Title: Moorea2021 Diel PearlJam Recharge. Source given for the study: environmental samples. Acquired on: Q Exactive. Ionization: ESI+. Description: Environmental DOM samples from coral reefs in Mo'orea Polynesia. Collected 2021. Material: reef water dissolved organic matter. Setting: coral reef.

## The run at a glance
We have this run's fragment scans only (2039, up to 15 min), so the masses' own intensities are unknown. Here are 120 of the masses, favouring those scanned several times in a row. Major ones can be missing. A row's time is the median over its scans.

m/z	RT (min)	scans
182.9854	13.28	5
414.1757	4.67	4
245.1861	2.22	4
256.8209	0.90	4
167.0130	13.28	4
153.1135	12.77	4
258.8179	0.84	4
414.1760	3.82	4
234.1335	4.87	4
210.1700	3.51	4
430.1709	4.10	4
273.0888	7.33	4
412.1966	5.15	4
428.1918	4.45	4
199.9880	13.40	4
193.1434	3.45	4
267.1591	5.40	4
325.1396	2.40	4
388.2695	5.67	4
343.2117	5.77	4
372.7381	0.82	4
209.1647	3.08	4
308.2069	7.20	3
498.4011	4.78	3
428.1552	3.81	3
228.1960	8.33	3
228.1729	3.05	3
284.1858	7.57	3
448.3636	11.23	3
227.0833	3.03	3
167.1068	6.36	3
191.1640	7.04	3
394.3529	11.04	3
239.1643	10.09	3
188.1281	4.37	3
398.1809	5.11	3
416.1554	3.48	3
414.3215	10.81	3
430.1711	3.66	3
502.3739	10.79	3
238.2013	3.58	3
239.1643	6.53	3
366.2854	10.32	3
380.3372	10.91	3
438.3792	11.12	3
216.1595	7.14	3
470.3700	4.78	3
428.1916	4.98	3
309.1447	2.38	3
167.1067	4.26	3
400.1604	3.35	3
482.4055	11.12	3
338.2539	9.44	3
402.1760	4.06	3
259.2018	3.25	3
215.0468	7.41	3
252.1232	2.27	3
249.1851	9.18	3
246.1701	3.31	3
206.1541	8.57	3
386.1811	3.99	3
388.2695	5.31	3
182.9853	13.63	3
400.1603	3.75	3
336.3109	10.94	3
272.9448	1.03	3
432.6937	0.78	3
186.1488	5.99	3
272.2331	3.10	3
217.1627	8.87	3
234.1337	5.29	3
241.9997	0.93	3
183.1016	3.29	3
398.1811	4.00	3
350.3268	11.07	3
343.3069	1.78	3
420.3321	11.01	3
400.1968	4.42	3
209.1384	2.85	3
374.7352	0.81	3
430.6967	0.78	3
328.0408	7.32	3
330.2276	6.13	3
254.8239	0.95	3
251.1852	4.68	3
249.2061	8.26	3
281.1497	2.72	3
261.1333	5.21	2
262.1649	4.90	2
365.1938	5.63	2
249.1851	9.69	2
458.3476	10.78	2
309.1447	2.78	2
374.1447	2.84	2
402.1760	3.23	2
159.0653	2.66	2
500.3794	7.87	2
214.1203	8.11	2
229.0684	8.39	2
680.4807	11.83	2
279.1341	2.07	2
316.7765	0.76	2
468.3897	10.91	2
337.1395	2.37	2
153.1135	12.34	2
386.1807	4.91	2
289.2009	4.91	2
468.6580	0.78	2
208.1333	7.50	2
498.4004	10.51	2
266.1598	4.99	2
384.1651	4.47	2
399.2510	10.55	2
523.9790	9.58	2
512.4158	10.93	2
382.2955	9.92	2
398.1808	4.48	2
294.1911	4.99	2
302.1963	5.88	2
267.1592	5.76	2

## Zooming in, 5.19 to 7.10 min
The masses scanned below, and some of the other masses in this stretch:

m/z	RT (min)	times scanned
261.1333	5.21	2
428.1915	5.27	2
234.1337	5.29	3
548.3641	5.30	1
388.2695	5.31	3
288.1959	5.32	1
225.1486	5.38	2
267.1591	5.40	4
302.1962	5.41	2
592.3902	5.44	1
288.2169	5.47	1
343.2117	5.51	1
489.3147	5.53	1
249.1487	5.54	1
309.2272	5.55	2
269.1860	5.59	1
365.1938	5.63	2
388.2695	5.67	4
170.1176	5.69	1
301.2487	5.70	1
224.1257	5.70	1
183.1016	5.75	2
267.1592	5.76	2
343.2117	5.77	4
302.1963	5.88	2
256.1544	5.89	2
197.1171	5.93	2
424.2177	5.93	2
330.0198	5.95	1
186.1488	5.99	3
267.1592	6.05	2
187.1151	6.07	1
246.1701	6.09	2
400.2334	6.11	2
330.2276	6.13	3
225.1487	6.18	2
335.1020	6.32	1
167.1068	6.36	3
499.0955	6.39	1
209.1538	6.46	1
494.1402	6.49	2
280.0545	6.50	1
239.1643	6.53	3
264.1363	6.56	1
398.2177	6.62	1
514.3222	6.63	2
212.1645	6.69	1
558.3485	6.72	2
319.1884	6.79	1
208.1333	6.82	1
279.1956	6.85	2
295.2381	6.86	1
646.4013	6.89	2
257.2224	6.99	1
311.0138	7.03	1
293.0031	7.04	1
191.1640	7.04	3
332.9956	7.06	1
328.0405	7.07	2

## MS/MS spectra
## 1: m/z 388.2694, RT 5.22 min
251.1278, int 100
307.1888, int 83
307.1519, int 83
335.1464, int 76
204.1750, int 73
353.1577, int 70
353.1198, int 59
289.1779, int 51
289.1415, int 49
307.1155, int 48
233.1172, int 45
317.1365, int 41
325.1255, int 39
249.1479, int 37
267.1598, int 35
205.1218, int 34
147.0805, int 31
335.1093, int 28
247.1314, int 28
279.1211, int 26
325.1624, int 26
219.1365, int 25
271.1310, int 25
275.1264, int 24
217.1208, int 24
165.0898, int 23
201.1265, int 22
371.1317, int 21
Tentative composition C20H38NO6+. This scan alone may not settle the call.

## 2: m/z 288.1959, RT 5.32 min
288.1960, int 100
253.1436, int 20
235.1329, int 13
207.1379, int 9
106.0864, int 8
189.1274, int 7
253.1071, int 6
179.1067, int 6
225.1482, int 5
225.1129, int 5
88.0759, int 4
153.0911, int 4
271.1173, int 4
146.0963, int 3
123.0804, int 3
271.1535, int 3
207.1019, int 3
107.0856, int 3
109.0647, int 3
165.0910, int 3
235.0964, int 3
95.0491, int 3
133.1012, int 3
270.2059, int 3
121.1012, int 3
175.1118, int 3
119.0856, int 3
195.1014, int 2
By mass alone: 153.0911 C9H13O2+, 146.0963 C10H12N+, 133.1012 C10H13+, 123.0804 C8H11O+, 121.1012 C9H13+, 119.0856 C9H11+, 109.0647 C7H9O+, 107.0856 C8H11+, 106.0864 C4H12NO2+, 95.0491 C6H7O+, 88.0759 C4H10NO+.

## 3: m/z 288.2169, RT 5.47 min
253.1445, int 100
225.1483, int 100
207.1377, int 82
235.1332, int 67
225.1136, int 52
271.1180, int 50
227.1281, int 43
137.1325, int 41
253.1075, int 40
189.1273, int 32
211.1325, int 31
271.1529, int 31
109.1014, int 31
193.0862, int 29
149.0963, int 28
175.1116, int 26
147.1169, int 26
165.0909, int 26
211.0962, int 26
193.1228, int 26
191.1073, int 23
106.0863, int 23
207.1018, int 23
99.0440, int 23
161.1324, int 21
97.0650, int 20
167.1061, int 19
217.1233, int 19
Ion formula C15H30NO4+; adduct and structure open. Confidence 0.91.
Assigned peaks:
  225.1483: C13H21O3+
  211.1325: C12H19O3+
  207.1377: C13H19O2+
  193.1228: C12H17O2+
  189.1273: C13H17O+
  175.1116: C12H15O+
  161.1324: C12H17+
  149.0963: C10H13O+
  147.1169: C11H15+
  137.1325: C10H17+
  109.1014: C8H13+
  99.0440: C5H7O2+
  97.0650: C6H9O+

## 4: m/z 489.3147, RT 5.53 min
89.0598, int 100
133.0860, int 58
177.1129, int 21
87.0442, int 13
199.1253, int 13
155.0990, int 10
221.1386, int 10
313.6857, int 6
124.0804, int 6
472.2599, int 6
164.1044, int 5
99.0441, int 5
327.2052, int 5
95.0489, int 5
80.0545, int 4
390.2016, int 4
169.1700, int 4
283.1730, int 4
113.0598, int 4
By mass alone: 133.0860 C6H13O3+, 89.0598 C4H9O2+, 87.0442 C4H7O2+.

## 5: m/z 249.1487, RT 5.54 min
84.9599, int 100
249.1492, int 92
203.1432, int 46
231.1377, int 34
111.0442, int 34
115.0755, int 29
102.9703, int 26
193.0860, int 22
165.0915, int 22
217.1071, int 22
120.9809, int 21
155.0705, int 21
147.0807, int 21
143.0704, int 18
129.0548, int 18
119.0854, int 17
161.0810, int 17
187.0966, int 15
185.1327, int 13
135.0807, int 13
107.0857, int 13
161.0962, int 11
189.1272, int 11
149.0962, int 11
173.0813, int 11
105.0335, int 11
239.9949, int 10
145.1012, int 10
Ion formula C15H21O3+; adduct and structure open. Confidence 1.00.
Assigned peaks:
  249.1492: C15H21O3+ precursor
  231.1377: C15H19O2+
  203.1432: C14H19O+
  193.0860: C11H13O3+
  189.1272: C13H17O+
  185.1327: C14H17+
  165.0915: C10H13O2+
  161.0962: C11H13O+
  155.0705: C8H11O3+
  149.0962: C10H13O+
  147.0807: C10H11O+
  145.1012: C11H13+
  143.0704: C7H11O3+
  135.0807: C9H11O+
  129.0548: C6H9O3+
  119.0854: C9H11+
  115.0755: C6H11O2+
  111.0442: C6H7O2+
  107.0857: C8H11+
  105.0335: C7H5O+

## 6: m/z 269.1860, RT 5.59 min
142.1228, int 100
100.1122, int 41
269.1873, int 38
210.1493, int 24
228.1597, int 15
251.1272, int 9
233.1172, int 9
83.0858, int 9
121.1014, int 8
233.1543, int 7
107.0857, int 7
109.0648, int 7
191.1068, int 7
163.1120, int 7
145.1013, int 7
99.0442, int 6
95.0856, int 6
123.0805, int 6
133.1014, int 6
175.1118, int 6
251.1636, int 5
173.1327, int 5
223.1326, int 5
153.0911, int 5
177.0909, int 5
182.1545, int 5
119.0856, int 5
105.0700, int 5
Tentative composition C14H25N2O3+. This ion alone may not settle the call. Confidence 0.87.
Assigned peaks:
  269.1873: C14H25N2O3+ precursor
  228.1597: C12H22NO3+
  223.1326: C13H19O3+
  210.1493: C12H20NO2+
  191.1068: C12H15O2+
  182.1545: C11H20NO+
  177.0909: C11H13O2+
  175.1118: C12H15O+
  173.1327: C13H17+
  163.1120: C11H15O+
  153.0911: C9H13O2+
  145.1013: C11H13+
  142.1228: C8H16NO+
  133.1014: C10H13+
  123.0805: C8H11O+
  121.1014: C9H13+
  119.0856: C9H11+
  109.0648: C7H9O+
  107.0857: C8H11+
  105.0700: C8H9+
  100.1122: C6H14N+
  99.0442: C5H7O2+
  95.0856: C7H11+
  83.0858: C6H11+

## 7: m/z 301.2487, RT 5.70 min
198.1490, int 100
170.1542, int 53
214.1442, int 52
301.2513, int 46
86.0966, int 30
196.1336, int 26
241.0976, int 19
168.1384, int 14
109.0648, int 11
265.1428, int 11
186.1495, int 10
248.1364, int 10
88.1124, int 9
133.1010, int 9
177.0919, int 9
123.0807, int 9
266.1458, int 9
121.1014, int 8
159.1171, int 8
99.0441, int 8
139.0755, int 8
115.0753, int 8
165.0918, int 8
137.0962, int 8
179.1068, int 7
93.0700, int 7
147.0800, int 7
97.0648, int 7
C16H33N2O3+; most likely C16H32N2O3 as [M+H]+. No structure assigned. Confidence 0.92. Class: Fatty Acyls. This scan alone may not settle the call.
Assigned peaks:
  301.2513: C16H33N2O3+ precursor
  214.1442: C11H20NO3+
  198.1490: C11H20NO2+
  186.1495: C10H20NO2+
  170.1542: C10H20NO+
  168.1384: C10H18NO+
  165.0918: C10H13O2+
  159.1171: C12H15+
  147.0800: C10H11O+
  139.0755: C8H11O2+
  137.0962: C9H13O+
  133.1010: C10H13+
  123.0807: C8H11O+
  121.1014: C9H13+
  115.0753: C6H11O2+
  109.0648: C7H9O+
  99.0441: C5H7O2+
  97.0648: C6H9O+
  93.0700: C7H9+
  88.1124: C5H14N+
  86.0966: C5H12N+
Structure candidates for C16H32N2O3 [M+H]+, most likely first:
  CCCCCNC(=O)CCCCC(=O)NCCCCCO (in silico), p=0.16
  not listed, p=0.84

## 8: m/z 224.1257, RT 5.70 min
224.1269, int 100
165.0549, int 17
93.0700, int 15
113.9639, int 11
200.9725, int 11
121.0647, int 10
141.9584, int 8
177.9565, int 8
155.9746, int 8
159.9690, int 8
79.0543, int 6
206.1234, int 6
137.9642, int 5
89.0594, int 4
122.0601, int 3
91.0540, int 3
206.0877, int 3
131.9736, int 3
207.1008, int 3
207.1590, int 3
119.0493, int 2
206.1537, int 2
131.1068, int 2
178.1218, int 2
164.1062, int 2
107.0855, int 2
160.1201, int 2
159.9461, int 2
Ion formula C10H19NNaO3+; adduct and structure open. This ion alone may not settle the call.

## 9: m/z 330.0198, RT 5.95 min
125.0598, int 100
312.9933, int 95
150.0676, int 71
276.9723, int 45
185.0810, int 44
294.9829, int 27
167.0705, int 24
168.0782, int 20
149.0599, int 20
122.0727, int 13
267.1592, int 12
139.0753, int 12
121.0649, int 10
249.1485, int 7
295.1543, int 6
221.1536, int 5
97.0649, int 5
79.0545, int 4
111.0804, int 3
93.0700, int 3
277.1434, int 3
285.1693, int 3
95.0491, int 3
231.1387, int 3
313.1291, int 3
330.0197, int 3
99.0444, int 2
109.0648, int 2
Losses from the precursor: NH3 to 312.9933, H2O + NH3 to 294.9829. Tentative formulas, best first: C12H13NO6PS+ 0.64; C13H13ClNO5S+ 0.33. Assuming C12H13NO6PS+: fragments: 312.9933 C12H10O6PS+, 294.9829 C12H8O5PS+, 167.0705 C9H11O3+, 149.0599 C9H9O2+, 139.0753 C8H11O2+, 125.0598 C7H9O2+, 121.0649 C8H9O+, 97.0649 C6H9O+.

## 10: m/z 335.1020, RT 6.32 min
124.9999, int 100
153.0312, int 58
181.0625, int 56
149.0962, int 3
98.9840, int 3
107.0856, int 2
[M+H]+ of C10H24O8P2; best candidate, uncertain: 2-diethoxyphosphoryloxyethyl diethyl phosphate, CCOP(=O)(OCC)OCCOP(=O)(OCC)OCC. Confidence 0.70.
Assigned peaks:
  181.0625: C6H14O4P+
  153.0312: C4H10O4P+
  124.9999: C2H6O4P+
Structure candidates for C10H24O8P2 [M+H]+, most likely first:
  2-diethoxyphosphoryloxyethyl diethyl phosphate, CCOP(=O)(OCC)OCCOP(=O)(OCC)OCC, p=0.70
  not listed, p=0.30

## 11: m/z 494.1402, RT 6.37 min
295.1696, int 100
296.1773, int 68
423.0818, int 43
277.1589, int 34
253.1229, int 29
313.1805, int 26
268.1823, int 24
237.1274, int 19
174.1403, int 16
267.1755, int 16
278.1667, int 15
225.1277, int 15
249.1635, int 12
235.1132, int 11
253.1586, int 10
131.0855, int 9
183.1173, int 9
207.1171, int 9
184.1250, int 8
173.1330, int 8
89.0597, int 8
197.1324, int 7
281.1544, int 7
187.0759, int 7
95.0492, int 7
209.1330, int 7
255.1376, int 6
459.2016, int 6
Likely calcium adduct ion: CaC15H31N2O12Na+. Confidence 0.54.

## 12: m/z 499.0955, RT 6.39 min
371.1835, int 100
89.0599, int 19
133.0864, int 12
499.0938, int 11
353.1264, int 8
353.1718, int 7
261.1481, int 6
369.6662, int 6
By mass alone: 133.0864 C6H13O3+, 89.0599 C4H9O2+.

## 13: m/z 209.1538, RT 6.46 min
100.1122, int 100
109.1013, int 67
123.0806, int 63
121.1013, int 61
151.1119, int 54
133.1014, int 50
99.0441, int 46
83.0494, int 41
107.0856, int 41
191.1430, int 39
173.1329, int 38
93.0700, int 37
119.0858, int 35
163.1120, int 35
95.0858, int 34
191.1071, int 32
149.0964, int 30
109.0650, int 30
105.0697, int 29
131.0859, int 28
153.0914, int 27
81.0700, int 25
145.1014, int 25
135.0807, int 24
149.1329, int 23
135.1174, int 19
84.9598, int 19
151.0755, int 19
Ion formula C13H21O2+; adduct and structure open. Confidence 1.00.
Assigned peaks:
  191.1430: C13H19O+
  173.1329: C13H17+
  163.1120: C11H15O+
  153.0914: C9H13O2+
  151.1119: C10H15O+
  151.0755: C9H11O2+
  149.1329: C11H17+
  149.0964: C10H13O+
  145.1014: C11H13+
  135.1174: C10H15+
  135.0807: C9H11O+
  133.1014: C10H13+
  131.0859: C10H11+
  123.0806: C8H11O+
  121.1013: C9H13+
  119.0858: C9H11+
  109.1013: C8H13+
  109.0650: C7H9O+
  107.0856: C8H11+
  105.0697: C8H9+
  99.0441: C5H7O2+
  95.0858: C7H11+
  93.0700: C7H9+
  83.0494: C5H7O+
  81.0700: C6H9+

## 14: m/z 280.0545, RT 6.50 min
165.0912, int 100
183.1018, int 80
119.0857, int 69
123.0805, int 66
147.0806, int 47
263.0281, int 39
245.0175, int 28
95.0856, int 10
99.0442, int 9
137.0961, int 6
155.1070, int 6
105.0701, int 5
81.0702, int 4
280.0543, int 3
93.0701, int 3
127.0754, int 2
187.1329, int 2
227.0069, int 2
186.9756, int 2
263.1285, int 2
C10H19BrNO3+; most likely C10H15BrO3 as [M+NH4]+. No structure assigned. Confidence 0.91.
Assigned peaks:
  280.0543: C10H19BrNO3+ precursor
  263.0281: C10H16BrO3+
  245.0175: C10H14BrO2+
  155.1070: C9H15O2+
  147.0806: C10H11O+
  137.0961: C9H13O+
  123.0805: C8H11O+
  119.0857: C9H11+
  105.0701: C8H9+
  99.0442: C5H7O2+
  95.0856: C7H11+
  81.0702: C6H9+

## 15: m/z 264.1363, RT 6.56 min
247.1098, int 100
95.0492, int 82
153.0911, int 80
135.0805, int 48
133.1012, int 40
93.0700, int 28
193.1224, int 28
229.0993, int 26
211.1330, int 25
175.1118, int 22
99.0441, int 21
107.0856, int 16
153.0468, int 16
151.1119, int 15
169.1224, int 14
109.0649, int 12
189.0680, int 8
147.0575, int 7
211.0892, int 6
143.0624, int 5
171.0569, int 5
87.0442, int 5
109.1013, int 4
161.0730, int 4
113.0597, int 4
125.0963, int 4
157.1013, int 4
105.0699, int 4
Tentative composition C12H23ClNO3+. Confidence 0.90.
Assigned peaks:
  247.1098: C12H20ClO3+
  229.0993: C12H18ClO2+
  211.0892: C12H16ClO+
  189.0680: C9H14ClO2+
  171.0569: C9H12ClO+
  169.1224: C10H17O2+
  161.0730: C8H14ClO+
  153.0911: C9H13O2+
  153.0468: C9H10Cl+
  151.1119: C10H15O+
  147.0575: C7H12ClO+
  143.0624: C8H12Cl+
  135.0805: C9H11O+
  133.1012: C10H13+
  113.0597: C6H9O2+
  109.1013: C8H13+
  109.0649: C7H9O+
  107.0856: C8H11+
  99.0441: C5H7O2+
  95.0492: C6H7O+
  93.0700: C7H9+
  87.0442: C4H7O2+

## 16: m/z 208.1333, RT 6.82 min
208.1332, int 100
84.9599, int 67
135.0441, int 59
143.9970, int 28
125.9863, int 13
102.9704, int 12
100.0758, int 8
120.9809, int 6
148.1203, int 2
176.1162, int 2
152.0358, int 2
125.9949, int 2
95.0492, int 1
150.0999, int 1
Ion formula C12H18NO2+; adduct and structure open.

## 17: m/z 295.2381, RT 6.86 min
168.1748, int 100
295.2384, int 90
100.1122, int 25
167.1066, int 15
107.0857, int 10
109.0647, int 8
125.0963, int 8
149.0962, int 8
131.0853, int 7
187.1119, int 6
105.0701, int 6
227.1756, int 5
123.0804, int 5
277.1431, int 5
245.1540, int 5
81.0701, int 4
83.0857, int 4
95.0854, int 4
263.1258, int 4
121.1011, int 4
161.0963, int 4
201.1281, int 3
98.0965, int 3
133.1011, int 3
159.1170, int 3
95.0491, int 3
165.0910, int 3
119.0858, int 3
Tentative composition C17H31N2O2+. Confidence 0.72.
Assigned peaks:
  295.2384: C17H31N2O2+ precursor
  227.1756: C12H23N2O2+
  168.1748: C11H22N+
  167.1066: C10H15O2+
  149.0962: C10H13O+
  131.0853: C10H11+
  125.0963: C8H13O+
  123.0804: C8H11O+
  109.0647: C7H9O+
  107.0857: C8H11+
  105.0701: C8H9+
  100.1122: C6H14N+
  83.0857: C6H11+
  81.0701: C6H9+

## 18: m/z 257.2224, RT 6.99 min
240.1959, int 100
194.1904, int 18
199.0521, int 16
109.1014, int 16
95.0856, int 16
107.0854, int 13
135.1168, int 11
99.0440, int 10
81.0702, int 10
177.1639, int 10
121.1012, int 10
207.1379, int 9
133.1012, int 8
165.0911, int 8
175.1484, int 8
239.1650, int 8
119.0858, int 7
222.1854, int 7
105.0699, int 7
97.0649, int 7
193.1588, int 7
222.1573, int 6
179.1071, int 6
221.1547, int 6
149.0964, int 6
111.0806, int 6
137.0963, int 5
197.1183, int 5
Ion formula C14H29N2O2+; adduct and structure open. This scan alone may not settle the call. Confidence 0.90.
Assigned peaks:
  240.1959: C14H26NO2+
  222.1854: C14H24NO+
  194.1904: C13H24N+
  193.1588: C13H21O+
  177.1639: C13H21+
  175.1484: C13H19+
  137.0963: C9H13O+
  135.1168: C10H15+
  133.1012: C10H13+
  121.1012: C9H13+
  119.0858: C9H11+
  111.0806: C7H11O+
  109.1014: C8H13+
  107.0854: C8H11+
  105.0699: C8H9+
  99.0440: C5H7O2+
  97.0649: C6H9O+
  95.0856: C7H11+
  81.0702: C6H9+

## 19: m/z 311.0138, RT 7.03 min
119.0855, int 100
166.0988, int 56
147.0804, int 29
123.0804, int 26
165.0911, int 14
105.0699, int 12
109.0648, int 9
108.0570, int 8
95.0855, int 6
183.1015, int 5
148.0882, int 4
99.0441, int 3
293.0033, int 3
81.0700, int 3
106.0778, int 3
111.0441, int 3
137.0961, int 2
By mass alone: 109.0648 C7H9O+, 105.0699 C8H9+, 95.0855 C7H11+.

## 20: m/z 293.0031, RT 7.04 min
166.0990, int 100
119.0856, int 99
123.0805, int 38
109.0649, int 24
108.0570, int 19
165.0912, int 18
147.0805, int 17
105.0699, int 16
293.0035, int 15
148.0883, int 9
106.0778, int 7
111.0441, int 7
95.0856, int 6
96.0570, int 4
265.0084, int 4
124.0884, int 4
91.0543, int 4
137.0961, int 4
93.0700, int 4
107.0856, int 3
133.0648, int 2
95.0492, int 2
Not annotated.

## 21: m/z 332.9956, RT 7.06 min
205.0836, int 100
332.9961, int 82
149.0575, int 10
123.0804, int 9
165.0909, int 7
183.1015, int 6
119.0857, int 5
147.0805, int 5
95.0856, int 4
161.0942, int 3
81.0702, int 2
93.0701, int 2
By mass alone: 123.0804 C8H11O+, 119.0857 C9H11+.

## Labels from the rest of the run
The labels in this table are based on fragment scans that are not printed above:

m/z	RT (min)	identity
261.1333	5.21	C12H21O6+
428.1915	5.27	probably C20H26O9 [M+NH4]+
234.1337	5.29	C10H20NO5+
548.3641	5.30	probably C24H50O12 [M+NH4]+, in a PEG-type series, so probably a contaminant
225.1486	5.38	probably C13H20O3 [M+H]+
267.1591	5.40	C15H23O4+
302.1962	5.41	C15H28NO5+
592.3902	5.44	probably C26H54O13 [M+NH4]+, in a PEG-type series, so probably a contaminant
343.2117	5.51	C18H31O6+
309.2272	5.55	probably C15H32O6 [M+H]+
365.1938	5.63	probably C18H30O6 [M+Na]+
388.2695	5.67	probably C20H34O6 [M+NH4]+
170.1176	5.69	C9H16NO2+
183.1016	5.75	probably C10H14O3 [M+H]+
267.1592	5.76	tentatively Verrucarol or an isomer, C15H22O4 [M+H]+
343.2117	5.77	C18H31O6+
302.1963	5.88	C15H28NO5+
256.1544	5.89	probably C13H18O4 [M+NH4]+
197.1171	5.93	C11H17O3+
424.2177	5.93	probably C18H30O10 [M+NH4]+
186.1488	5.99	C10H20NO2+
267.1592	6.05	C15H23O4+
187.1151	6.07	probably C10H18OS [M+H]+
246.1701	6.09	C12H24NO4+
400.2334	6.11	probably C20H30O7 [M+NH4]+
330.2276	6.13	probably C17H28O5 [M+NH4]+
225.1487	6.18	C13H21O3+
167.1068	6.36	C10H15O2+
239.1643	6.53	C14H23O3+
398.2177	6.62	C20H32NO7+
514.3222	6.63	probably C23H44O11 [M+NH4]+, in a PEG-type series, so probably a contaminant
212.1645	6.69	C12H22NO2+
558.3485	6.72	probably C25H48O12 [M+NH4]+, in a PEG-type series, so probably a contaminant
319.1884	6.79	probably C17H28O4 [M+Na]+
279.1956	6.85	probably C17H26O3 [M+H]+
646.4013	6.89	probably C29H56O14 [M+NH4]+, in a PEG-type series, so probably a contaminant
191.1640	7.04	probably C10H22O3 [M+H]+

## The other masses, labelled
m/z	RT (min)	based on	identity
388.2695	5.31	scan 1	tentatively C20H38NO6+
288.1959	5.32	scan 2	unknown
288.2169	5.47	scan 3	C15H30NO4+
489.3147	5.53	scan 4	unknown
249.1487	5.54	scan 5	C15H21O3+
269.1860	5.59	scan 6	tentatively C14H25N2O3+
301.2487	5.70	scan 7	probably C16H32N2O3 [M+H]+
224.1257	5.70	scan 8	probably C10H19NNaO3+
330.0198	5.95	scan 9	unknown
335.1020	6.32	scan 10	tentatively 2-diethoxyphosphoryloxyethyl diethyl phosphate, C10H24O8P2 [M+H]+, usually a lab contaminant
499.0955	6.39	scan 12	unknown
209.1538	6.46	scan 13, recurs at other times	C13H21O2+ (perhaps background, or a peak's tail)
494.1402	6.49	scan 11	probably a calcium adduct ion
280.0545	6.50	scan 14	probably C10H15BrO3 [M+NH4]+
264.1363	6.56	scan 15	tentatively C12H23ClNO3+
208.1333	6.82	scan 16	probably C12H18NO2+
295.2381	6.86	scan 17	tentatively C17H31N2O2+
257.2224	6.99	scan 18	probably C14H29N2O2+
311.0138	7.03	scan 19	unknown
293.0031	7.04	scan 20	unknown
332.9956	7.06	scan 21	unknown
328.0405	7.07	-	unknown